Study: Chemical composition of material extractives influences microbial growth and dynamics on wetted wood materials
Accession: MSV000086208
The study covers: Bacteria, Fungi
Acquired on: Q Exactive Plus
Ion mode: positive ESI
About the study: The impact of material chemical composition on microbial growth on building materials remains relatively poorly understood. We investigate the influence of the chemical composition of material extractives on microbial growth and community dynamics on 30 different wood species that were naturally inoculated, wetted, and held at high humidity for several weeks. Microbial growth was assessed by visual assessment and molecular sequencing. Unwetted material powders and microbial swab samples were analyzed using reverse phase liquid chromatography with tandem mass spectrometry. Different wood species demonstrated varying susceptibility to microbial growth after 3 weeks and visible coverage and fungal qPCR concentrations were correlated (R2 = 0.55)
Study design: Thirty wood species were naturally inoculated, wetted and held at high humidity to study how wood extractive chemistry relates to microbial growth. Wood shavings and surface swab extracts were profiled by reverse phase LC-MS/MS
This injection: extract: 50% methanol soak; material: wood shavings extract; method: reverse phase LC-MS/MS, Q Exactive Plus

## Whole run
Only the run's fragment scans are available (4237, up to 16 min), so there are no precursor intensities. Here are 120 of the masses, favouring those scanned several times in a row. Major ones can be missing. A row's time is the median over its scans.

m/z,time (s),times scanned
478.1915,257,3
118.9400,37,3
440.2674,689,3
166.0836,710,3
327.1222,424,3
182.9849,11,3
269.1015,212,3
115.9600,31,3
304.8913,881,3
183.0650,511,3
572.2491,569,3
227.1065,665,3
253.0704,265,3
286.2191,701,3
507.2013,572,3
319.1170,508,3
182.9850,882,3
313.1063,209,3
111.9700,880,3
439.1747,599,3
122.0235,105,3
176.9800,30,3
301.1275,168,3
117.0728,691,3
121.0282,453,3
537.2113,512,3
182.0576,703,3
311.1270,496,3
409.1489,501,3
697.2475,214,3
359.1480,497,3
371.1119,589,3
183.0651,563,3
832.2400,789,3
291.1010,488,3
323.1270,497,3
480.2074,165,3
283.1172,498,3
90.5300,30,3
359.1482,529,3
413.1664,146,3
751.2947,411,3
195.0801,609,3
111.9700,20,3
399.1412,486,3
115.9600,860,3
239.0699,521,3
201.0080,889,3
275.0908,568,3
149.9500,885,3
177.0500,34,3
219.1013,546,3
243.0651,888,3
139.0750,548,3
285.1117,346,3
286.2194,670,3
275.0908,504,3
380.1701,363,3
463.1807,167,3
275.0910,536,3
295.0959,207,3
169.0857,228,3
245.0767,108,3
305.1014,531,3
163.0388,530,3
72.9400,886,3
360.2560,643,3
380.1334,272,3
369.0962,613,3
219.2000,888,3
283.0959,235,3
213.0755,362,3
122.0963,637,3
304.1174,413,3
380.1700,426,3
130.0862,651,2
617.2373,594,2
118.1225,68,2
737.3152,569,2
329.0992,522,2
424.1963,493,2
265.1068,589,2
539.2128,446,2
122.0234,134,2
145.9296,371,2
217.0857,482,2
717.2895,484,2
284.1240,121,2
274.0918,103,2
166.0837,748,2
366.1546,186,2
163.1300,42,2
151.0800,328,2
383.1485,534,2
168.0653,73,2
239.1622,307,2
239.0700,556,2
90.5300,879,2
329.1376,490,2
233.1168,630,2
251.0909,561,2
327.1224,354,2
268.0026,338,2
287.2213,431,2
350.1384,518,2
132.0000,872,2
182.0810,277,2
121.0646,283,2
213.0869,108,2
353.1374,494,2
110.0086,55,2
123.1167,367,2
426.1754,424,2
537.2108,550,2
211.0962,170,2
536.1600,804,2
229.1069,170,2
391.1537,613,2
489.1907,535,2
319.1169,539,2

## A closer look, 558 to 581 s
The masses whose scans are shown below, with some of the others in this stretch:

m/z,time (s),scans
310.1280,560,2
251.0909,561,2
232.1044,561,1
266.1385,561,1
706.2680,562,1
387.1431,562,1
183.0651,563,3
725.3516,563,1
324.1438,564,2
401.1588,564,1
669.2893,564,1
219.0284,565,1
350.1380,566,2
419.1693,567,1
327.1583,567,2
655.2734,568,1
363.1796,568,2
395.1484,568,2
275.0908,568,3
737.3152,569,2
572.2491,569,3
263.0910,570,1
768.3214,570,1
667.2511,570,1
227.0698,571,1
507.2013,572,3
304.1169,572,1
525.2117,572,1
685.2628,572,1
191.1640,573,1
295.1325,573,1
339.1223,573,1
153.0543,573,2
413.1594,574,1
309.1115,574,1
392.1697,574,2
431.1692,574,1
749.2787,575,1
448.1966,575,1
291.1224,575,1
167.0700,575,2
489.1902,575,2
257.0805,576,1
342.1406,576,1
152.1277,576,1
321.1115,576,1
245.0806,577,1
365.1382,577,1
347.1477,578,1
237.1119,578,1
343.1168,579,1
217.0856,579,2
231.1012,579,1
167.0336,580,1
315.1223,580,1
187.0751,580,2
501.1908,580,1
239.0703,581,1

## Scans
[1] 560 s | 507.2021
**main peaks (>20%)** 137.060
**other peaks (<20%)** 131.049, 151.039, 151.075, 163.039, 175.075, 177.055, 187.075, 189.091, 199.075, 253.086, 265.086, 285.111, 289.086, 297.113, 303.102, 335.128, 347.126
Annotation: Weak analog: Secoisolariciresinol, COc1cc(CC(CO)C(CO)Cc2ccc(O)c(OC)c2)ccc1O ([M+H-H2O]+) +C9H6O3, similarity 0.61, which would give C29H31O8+. Formula candidates: C29H31O8+ 0.16.

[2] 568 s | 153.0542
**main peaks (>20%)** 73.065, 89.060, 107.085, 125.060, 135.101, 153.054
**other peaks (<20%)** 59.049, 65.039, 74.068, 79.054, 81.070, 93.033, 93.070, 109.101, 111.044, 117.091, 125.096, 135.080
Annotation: Composition C8H9O3+; not identified further.

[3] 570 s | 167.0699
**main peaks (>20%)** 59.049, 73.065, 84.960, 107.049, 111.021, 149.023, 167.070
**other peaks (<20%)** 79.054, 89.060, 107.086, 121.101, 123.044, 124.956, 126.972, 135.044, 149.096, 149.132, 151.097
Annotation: Ion C9H11O3+, likely [M+H]+ of C9H10O3; structure open.

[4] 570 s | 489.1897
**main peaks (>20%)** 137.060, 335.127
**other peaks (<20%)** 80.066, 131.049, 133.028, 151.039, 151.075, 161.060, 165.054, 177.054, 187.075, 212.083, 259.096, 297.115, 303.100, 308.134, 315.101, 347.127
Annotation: Ion formula probably C29H29O7+. A better scan would help confirm this. Confidence 0.73.
Fragment ions: 131.049 C9H7O+; 133.028 C8H5O2+; 137.060 C8H9O2+; 151.039 C8H7O3+; 151.075 C9H11O2+; 161.060 C10H9O2+; 165.054 C9H9O3+; 177.054 C10H9O3+; 187.075 C12H11O2+; 259.096 C15H15O4+; 303.100 C20H15O3+; 315.101 C21H15O3+; 335.127 C21H19O4+; 347.127 C22H19O4+

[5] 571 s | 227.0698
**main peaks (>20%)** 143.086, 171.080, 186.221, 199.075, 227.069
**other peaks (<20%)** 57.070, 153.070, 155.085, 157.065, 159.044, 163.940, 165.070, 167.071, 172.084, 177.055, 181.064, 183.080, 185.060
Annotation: Ion C14H11O3+, likely [M+H]+ of C14H10O3; structure open. Confidence 0.78.
Fragment ions: 143.086 C11H11+; 153.070 C12H9+; 155.085 C12H11+; 157.065 C11H9O+; 159.044 C10H7O2+; 165.070 C13H9+; 171.080 C12H11O+; 177.055 C10H9O3+; 181.064 C13H9O+; 183.080 C13H11O+; 185.060 C12H9O2+; 199.075 C13H11O2+; 227.069 C14H11O3+ precursor

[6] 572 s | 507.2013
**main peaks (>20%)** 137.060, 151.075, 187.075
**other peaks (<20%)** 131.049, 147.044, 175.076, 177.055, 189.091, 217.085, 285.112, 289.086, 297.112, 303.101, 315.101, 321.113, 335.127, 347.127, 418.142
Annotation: Ion C29H31O8+, likely [M+H]+ of C29H30O8; structure open. A better scan would help confirm this. Confidence 0.71.
Fragment ions: 131.049 C9H7O+; 137.060 C8H9O2+; 147.044 C9H7O2+; 151.075 C9H11O2+; 175.076 C11H11O2+; 177.055 C10H9O3+; 187.075 C12H11O2+; 189.091 C12H13O2+; 217.085 C13H13O3+; 285.112 C17H17O4+; 289.086 C19H13O3+; 297.112 C18H17O4+; 303.101 C20H15O3+; 315.101 C21H15O3+; 321.113 C20H17O4+; 335.127 C21H19O4+; 347.127 C22H19O4+

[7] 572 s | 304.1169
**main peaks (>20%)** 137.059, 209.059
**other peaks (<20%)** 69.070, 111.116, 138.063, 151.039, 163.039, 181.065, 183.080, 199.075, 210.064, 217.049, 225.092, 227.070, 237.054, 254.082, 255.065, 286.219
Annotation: Ion formula probably C16H18NO5+. Another ion of the same compound would help confirm this. Confidence 0.79.
Fragment ions: 69.070 C5H9+; 137.059 C8H9O2+; 151.039 C8H7O3+; 163.039 C9H7O3+; 181.065 C13H9O+; 183.080 C13H11O+; 209.059 C14H9O2+; 217.049 C12H9O4+; 225.092 C15H13O2+; 227.070 C14H11O3+; 237.054 C15H9O3+

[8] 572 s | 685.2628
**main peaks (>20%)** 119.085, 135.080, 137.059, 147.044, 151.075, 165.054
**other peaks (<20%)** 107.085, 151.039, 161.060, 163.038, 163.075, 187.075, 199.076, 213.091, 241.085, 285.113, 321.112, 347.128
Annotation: Formula candidates: C39H41O11+ 0.14. Fragments with one fitting formula: 119.085 C9H11+.

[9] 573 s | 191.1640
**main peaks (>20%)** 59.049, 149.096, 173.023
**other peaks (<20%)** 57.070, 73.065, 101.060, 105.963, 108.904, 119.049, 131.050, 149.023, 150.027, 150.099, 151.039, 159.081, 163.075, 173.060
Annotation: Ion C10H23O3+, likely [M+H]+ of C10H22O3; structure open. Confidence 0.91. Class: Organooxygen compounds.
Fragment ions: 57.070 C4H9+; 59.049 C3H7O+; 73.065 C4H9O+; 101.060 C5H9O2+
Candidates for C10H22O3 [M+H]+, with the chance of each: 1-(1-butoxypropan-2-yloxy)propan-2-ol, CCCCOCC(C)OCC(C)O, p=0.17; 3-(3-butoxypropoxy)propan-1-ol, CCCCOCCCOCCCO (in silico), p=0.03; other, p=0.80

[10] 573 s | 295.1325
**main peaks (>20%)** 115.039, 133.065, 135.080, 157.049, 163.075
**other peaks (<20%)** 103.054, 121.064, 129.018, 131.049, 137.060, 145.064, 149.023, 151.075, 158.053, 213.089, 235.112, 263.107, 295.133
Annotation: Formula candidates: C11H23N2O5S+ 0.09. Fragments with one fitting formula: 115.039 C5H7O3+, 103.054 C8H7+.

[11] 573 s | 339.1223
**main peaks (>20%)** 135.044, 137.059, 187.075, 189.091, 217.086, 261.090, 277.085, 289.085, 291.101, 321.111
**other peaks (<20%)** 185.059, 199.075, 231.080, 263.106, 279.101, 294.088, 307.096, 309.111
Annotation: Composition C20H19O5+; not identified further. Confidence 1.00.
Fragment ions: 135.044 C8H7O2+; 137.059 C8H9O2+; 185.059 C12H9O2+; 187.075 C12H11O2+; 189.091 C12H13O2+; 199.075 C13H11O2+; 217.086 C13H13O3+; 231.080 C17H11O+; 261.090 C18H13O2+; 263.106 C18H15O2+; 277.085 C18H13O3+; 279.101 C18H15O3+; 289.085 C19H13O3+; 291.101 C19H15O3+; 307.096 C19H15O4+; 309.111 C19H17O4+; 321.111 C20H17O4+

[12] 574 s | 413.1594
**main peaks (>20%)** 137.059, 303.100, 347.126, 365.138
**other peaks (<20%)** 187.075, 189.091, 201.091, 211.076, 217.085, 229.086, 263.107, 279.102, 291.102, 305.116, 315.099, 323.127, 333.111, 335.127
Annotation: Formula candidates: C23H25O7+ 0.55. If C23H25O7+: fragment formulas: 365.138 C22H21O5+, 347.126 C22H19O4+, 335.127 C21H19O4+, 333.111 C21H17O4+, 323.127 C20H19O4+, 315.099 C21H15O3+, 303.100 C20H15O3+, 291.102 C19H15O3+, 263.107 C18H15O2+, 229.086 C14H13O3+, 217.085 C13H13O3+, 211.076 C14H11O2+, 201.091 C13H13O2+, 189.091 C12H13O2+, 187.075 C12H11O2+, 137.059 C8H9O2+.

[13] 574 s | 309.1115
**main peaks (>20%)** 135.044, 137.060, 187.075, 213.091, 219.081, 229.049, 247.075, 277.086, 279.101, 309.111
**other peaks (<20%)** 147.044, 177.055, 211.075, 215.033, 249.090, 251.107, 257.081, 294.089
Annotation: Composition C19H17O4+; not identified further. Confidence 0.97.
Fragment ions: 135.044 C8H7O2+; 137.060 C8H9O2+; 147.044 C9H7O2+; 177.055 C10H9O3+; 187.075 C12H11O2+; 211.075 C14H11O2+; 213.091 C14H13O2+; 215.033 C12H7O4+; 219.081 C16H11O+; 229.049 C13H9O4+; 247.075 C17H11O2+; 249.090 C17H13O2+; 251.107 C17H15O2+; 257.081 C15H13O4+; 277.086 C18H13O3+; 279.101 C18H15O3+; 309.111 C19H17O4+ precursor
Candidates for C19H18O5 [M+H-H2O]+, with the chance of each: COc1cc(C=CCO)cc2c1OC(c1ccc3c(c1)OCO3)C2 (in silico), p=0.12; C=Cc1c(O)c(OC)cc2c1OC(c1ccc3c(c1)OCO3)C2C, p=0.07; other, p=0.81

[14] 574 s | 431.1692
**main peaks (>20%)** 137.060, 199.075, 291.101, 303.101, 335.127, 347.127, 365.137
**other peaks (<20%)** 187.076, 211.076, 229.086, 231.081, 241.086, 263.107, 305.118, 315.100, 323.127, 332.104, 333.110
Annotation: Ion formula probably C23H27O8+. Another ion of the same compound would help confirm this. Confidence 0.79.
Fragment ions: 137.060 C8H9O2+; 187.076 C12H11O2+; 199.075 C13H11O2+; 211.076 C14H11O2+; 229.086 C14H13O3+; 241.086 C15H13O3+; 263.107 C18H15O2+; 303.101 C20H15O3+; 305.118 C20H17O3+; 315.100 C21H15O3+; 323.127 C20H19O4+; 333.110 C21H17O4+; 335.127 C21H19O4+; 347.127 C22H19O4+; 365.137 C22H21O5+

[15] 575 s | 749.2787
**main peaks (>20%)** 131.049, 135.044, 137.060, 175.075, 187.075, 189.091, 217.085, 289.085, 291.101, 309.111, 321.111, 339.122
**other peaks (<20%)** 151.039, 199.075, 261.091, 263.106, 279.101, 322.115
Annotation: Ion formula probably C40H45O14+. Confidence 0.57.
Fragment ions: 131.049 C9H7O+; 135.044 C8H7O2+; 137.060 C8H9O2+; 151.039 C8H7O3+; 175.075 C11H11O2+; 187.075 C12H11O2+; 189.091 C12H13O2+; 199.075 C13H11O2+; 217.085 C13H13O3+; 261.091 C18H13O2+; 263.106 C18H15O2+; 279.101 C18H15O3+; 289.085 C19H13O3+; 291.101 C19H15O3+; 309.111 C19H17O4+; 321.111 C20H17O4+; 339.122 C20H19O5+

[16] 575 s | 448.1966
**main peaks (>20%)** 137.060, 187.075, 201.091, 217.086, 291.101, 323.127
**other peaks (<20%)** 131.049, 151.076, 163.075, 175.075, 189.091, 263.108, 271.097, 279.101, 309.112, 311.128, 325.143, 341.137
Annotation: Ion C23H30NO8+, likely [M+NH4]+ of C23H26O8; structure open. Confidence 0.74.
Fragment ions: 131.049 C9H7O+; 137.060 C8H9O2+; 151.076 C9H11O2+; 163.075 C10H11O2+; 175.075 C11H11O2+; 187.075 C12H11O2+; 189.091 C12H13O2+; 201.091 C13H13O2+; 217.086 C13H13O3+; 271.097 C16H15O4+; 311.128 C19H19O4+; 323.127 C20H19O4+; 325.143 C20H21O4+; 341.137 C20H21O5+

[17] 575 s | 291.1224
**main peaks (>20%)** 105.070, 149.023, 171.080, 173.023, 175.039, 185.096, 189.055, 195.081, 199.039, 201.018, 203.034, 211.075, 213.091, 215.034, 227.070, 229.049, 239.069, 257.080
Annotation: Ion formula probably C16H19O5+. Confidence 0.81.
Fragment ions: 105.070 C8H9+; 149.023 C8H5O3+; 171.080 C12H11O+; 175.039 C10H7O3+; 185.096 C13H13O+; 189.055 C11H9O3+; 195.081 C14H11O+; 203.034 C11H7O4+; 211.075 C14H11O2+; 213.091 C14H13O2+; 227.070 C14H11O3+; 229.049 C13H9O4+; 239.069 C15H11O3+; 257.080 C15H13O4+

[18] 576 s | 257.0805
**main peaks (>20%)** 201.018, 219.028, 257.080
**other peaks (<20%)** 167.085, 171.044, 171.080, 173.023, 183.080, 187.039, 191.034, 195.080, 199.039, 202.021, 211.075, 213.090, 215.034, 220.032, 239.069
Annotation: Ion C15H13O4+, likely [M+H]+ of C15H12O4; structure open. Confidence 0.74.
Fragment ions: 167.085 C13H11+; 171.044 C11H7O2+; 171.080 C12H11O+; 183.080 C13H11O+; 187.039 C11H7O3+; 195.080 C14H11O+; 211.075 C14H11O2+; 213.090 C14H13O2+; 215.034 C12H7O4+; 239.069 C15H11O3+; 257.080 C15H13O4+ precursor

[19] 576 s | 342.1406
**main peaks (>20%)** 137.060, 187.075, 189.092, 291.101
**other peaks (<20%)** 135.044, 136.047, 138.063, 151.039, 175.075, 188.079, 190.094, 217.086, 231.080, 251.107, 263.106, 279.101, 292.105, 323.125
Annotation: Ion formula probably C20H21O5+. What was isolated is the M+1 isotope of that ion. Confidence 0.75.

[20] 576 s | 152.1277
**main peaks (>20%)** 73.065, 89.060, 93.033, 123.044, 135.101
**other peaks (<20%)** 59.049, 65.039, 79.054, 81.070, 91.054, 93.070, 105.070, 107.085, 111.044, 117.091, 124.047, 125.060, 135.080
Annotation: Ion C6H18NO3+, likely [M+NH4]+ of C6H14O3; structure open. Confidence 0.97. Class: Organooxygen compounds.
Fragment ions: 59.049 C3H7O+; 65.039 C5H5+; 73.065 C4H9O+; 81.070 C6H9+; 89.060 C4H9O2+; 117.091 C6H13O2+; 135.101 C6H15O3+
Candidates for C6H14O3 [M+NH4]+, with the chance of each: 2-(2-Ethoxyethoxy)ethanol, CCOCCOCCO, p=0.62; other, p=0.38

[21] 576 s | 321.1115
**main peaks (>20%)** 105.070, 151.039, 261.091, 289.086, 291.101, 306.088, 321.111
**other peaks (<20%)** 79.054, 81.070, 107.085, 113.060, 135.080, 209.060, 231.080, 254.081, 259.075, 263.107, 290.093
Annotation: Ion formula probably C20H17O4+. Confidence 0.57.
Fragment ions: 79.054 C6H7+; 81.070 C6H9+; 105.070 C8H9+; 107.085 C8H11+; 113.060 C6H9O2+; 135.080 C9H11O+; 151.039 C8H7O3+; 209.060 C14H9O2+; 231.080 C17H11O+; 259.075 C18H11O2+; 261.091 C18H13O2+; 263.107 C18H15O2+; 289.086 C19H13O3+; 291.101 C19H15O3+; 321.111 C20H17O4+ precursor

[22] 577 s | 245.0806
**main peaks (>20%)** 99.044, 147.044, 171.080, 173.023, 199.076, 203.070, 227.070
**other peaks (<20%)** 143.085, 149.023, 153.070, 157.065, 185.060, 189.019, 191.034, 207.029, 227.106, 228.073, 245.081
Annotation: Ion C14H13O4+, likely [M+H]+ of C14H12O4; structure open. Confidence 0.83.
Fragment ions: 99.044 C5H7O2+; 143.085 C11H11+; 147.044 C9H7O2+; 149.023 C8H5O3+; 153.070 C12H9+; 157.065 C11H9O+; 171.080 C12H11O+; 185.060 C12H9O2+; 191.034 C10H7O4+; 199.076 C13H11O2+; 203.070 C12H11O3+; 227.070 C14H11O3+; 245.081 C14H13O4+ precursor

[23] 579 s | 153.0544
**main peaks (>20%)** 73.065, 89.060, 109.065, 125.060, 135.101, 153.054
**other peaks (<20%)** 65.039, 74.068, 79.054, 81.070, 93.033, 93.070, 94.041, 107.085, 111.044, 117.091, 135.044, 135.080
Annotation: Composition C8H9O3+; not identified further.

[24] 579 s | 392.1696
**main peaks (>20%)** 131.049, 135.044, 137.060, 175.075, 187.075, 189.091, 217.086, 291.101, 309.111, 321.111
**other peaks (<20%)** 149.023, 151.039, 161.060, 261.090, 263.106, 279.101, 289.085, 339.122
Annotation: Ion C20H26NO7+, likely [M+NH4]+ of C20H22O7; structure open. Confidence 1.00. Class: Furanoid lignans.
Fragment ions: 131.049 C9H7O+; 135.044 C8H7O2+; 137.060 C8H9O2+; 149.023 C8H5O3+; 151.039 C8H7O3+; 161.060 C10H9O2+; 175.075 C11H11O2+; 187.075 C12H11O2+; 189.091 C12H13O2+; 217.086 C13H13O3+; 261.090 C18H13O2+; 263.106 C18H15O2+; 279.101 C18H15O3+; 289.085 C19H13O3+; 291.101 C19H15O3+; 309.111 C19H17O4+; 321.111 C20H17O4+; 339.122 C20H19O5+

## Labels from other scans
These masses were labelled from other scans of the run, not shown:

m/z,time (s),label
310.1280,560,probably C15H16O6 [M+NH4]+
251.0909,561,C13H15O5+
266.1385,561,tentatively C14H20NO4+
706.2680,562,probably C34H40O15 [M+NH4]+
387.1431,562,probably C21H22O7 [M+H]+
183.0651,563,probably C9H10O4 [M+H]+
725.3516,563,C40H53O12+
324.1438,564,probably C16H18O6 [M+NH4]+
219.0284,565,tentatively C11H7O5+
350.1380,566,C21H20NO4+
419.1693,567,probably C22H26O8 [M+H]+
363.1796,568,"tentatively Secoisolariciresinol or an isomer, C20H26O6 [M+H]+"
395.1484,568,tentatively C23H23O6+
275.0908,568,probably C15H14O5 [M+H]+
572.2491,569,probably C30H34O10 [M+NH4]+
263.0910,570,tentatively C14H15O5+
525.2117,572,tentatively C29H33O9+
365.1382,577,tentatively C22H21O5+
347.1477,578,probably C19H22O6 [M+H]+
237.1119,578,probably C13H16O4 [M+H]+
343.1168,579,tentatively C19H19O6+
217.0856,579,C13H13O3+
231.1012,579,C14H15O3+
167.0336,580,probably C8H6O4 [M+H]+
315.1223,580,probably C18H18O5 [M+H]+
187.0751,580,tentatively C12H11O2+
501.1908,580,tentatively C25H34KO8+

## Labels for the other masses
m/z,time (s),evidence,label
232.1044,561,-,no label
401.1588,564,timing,probably [M+H-H2O]+ of the molecule that gives 419.1693 (C22H26O8)
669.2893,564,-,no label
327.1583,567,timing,probably [M+H-2H2O]+ of the molecule that gives 363.1796 (tentatively Secoisolariciresinol or an isomer)
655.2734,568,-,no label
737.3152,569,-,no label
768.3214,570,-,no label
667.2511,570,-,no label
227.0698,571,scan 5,probably C14H10O3 [M+H]+
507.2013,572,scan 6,probably C29H30O8 [M+H]+
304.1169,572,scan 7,tentatively C16H18NO5+
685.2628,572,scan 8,no label
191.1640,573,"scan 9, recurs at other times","probably C10H22O3 [M+H]+ (perhaps background, or a peak's tail)"
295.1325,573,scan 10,no label
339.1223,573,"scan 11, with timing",probably [M+H-2H2O]+ of the molecule that gives 392.1697 (C20H22O7)
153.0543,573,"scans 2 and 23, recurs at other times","probably C8H9O3+ (perhaps background, or a peak's tail)"
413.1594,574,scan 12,no label
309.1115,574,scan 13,C19H17O4+
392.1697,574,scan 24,probably C20H22O7 [M+NH4]+
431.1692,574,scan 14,tentatively C23H27O8+
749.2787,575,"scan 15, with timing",probably [2M+H]+ of the molecule that gives 392.1697 (C20H22O7)
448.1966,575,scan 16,probably C23H26O8 [M+NH4]+
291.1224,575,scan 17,tentatively C16H19O5+
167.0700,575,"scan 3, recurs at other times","probably C9H10O3 [M+H]+ (perhaps background, or a peak's tail)"
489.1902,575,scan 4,tentatively C29H29O7+
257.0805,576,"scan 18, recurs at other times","probably C15H12O4 [M+H]+ (perhaps background, or a peak's tail)"
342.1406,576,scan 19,perhaps an isotope peak of C20H21O5+
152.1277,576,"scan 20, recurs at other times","probably C6H14O3 [M+NH4]+ (perhaps background, or a peak's tail)"
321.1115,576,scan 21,tentatively C20H17O4+
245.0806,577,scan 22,probably C14H12O4 [M+H]+
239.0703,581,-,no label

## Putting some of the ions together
- At 567 s, 2 masses probably come from one molecule, C22H26O8: 419.1693 [M+H]+ and 401.1588 [M+H-H2O]+.
- At 568 s, 2 masses probably come from one molecule, tentatively Secoisolariciresinol or an isomer (C20H26O6): 363.1796 [M+H]+ and 327.1583 [M+H-2H2O]+.
- At 574 s, 3 masses probably come from one molecule, C20H22O7: 392.1697 [M+NH4]+, 339.1223 [M+H-2H2O]+ and 749.2787 [2M+H]+.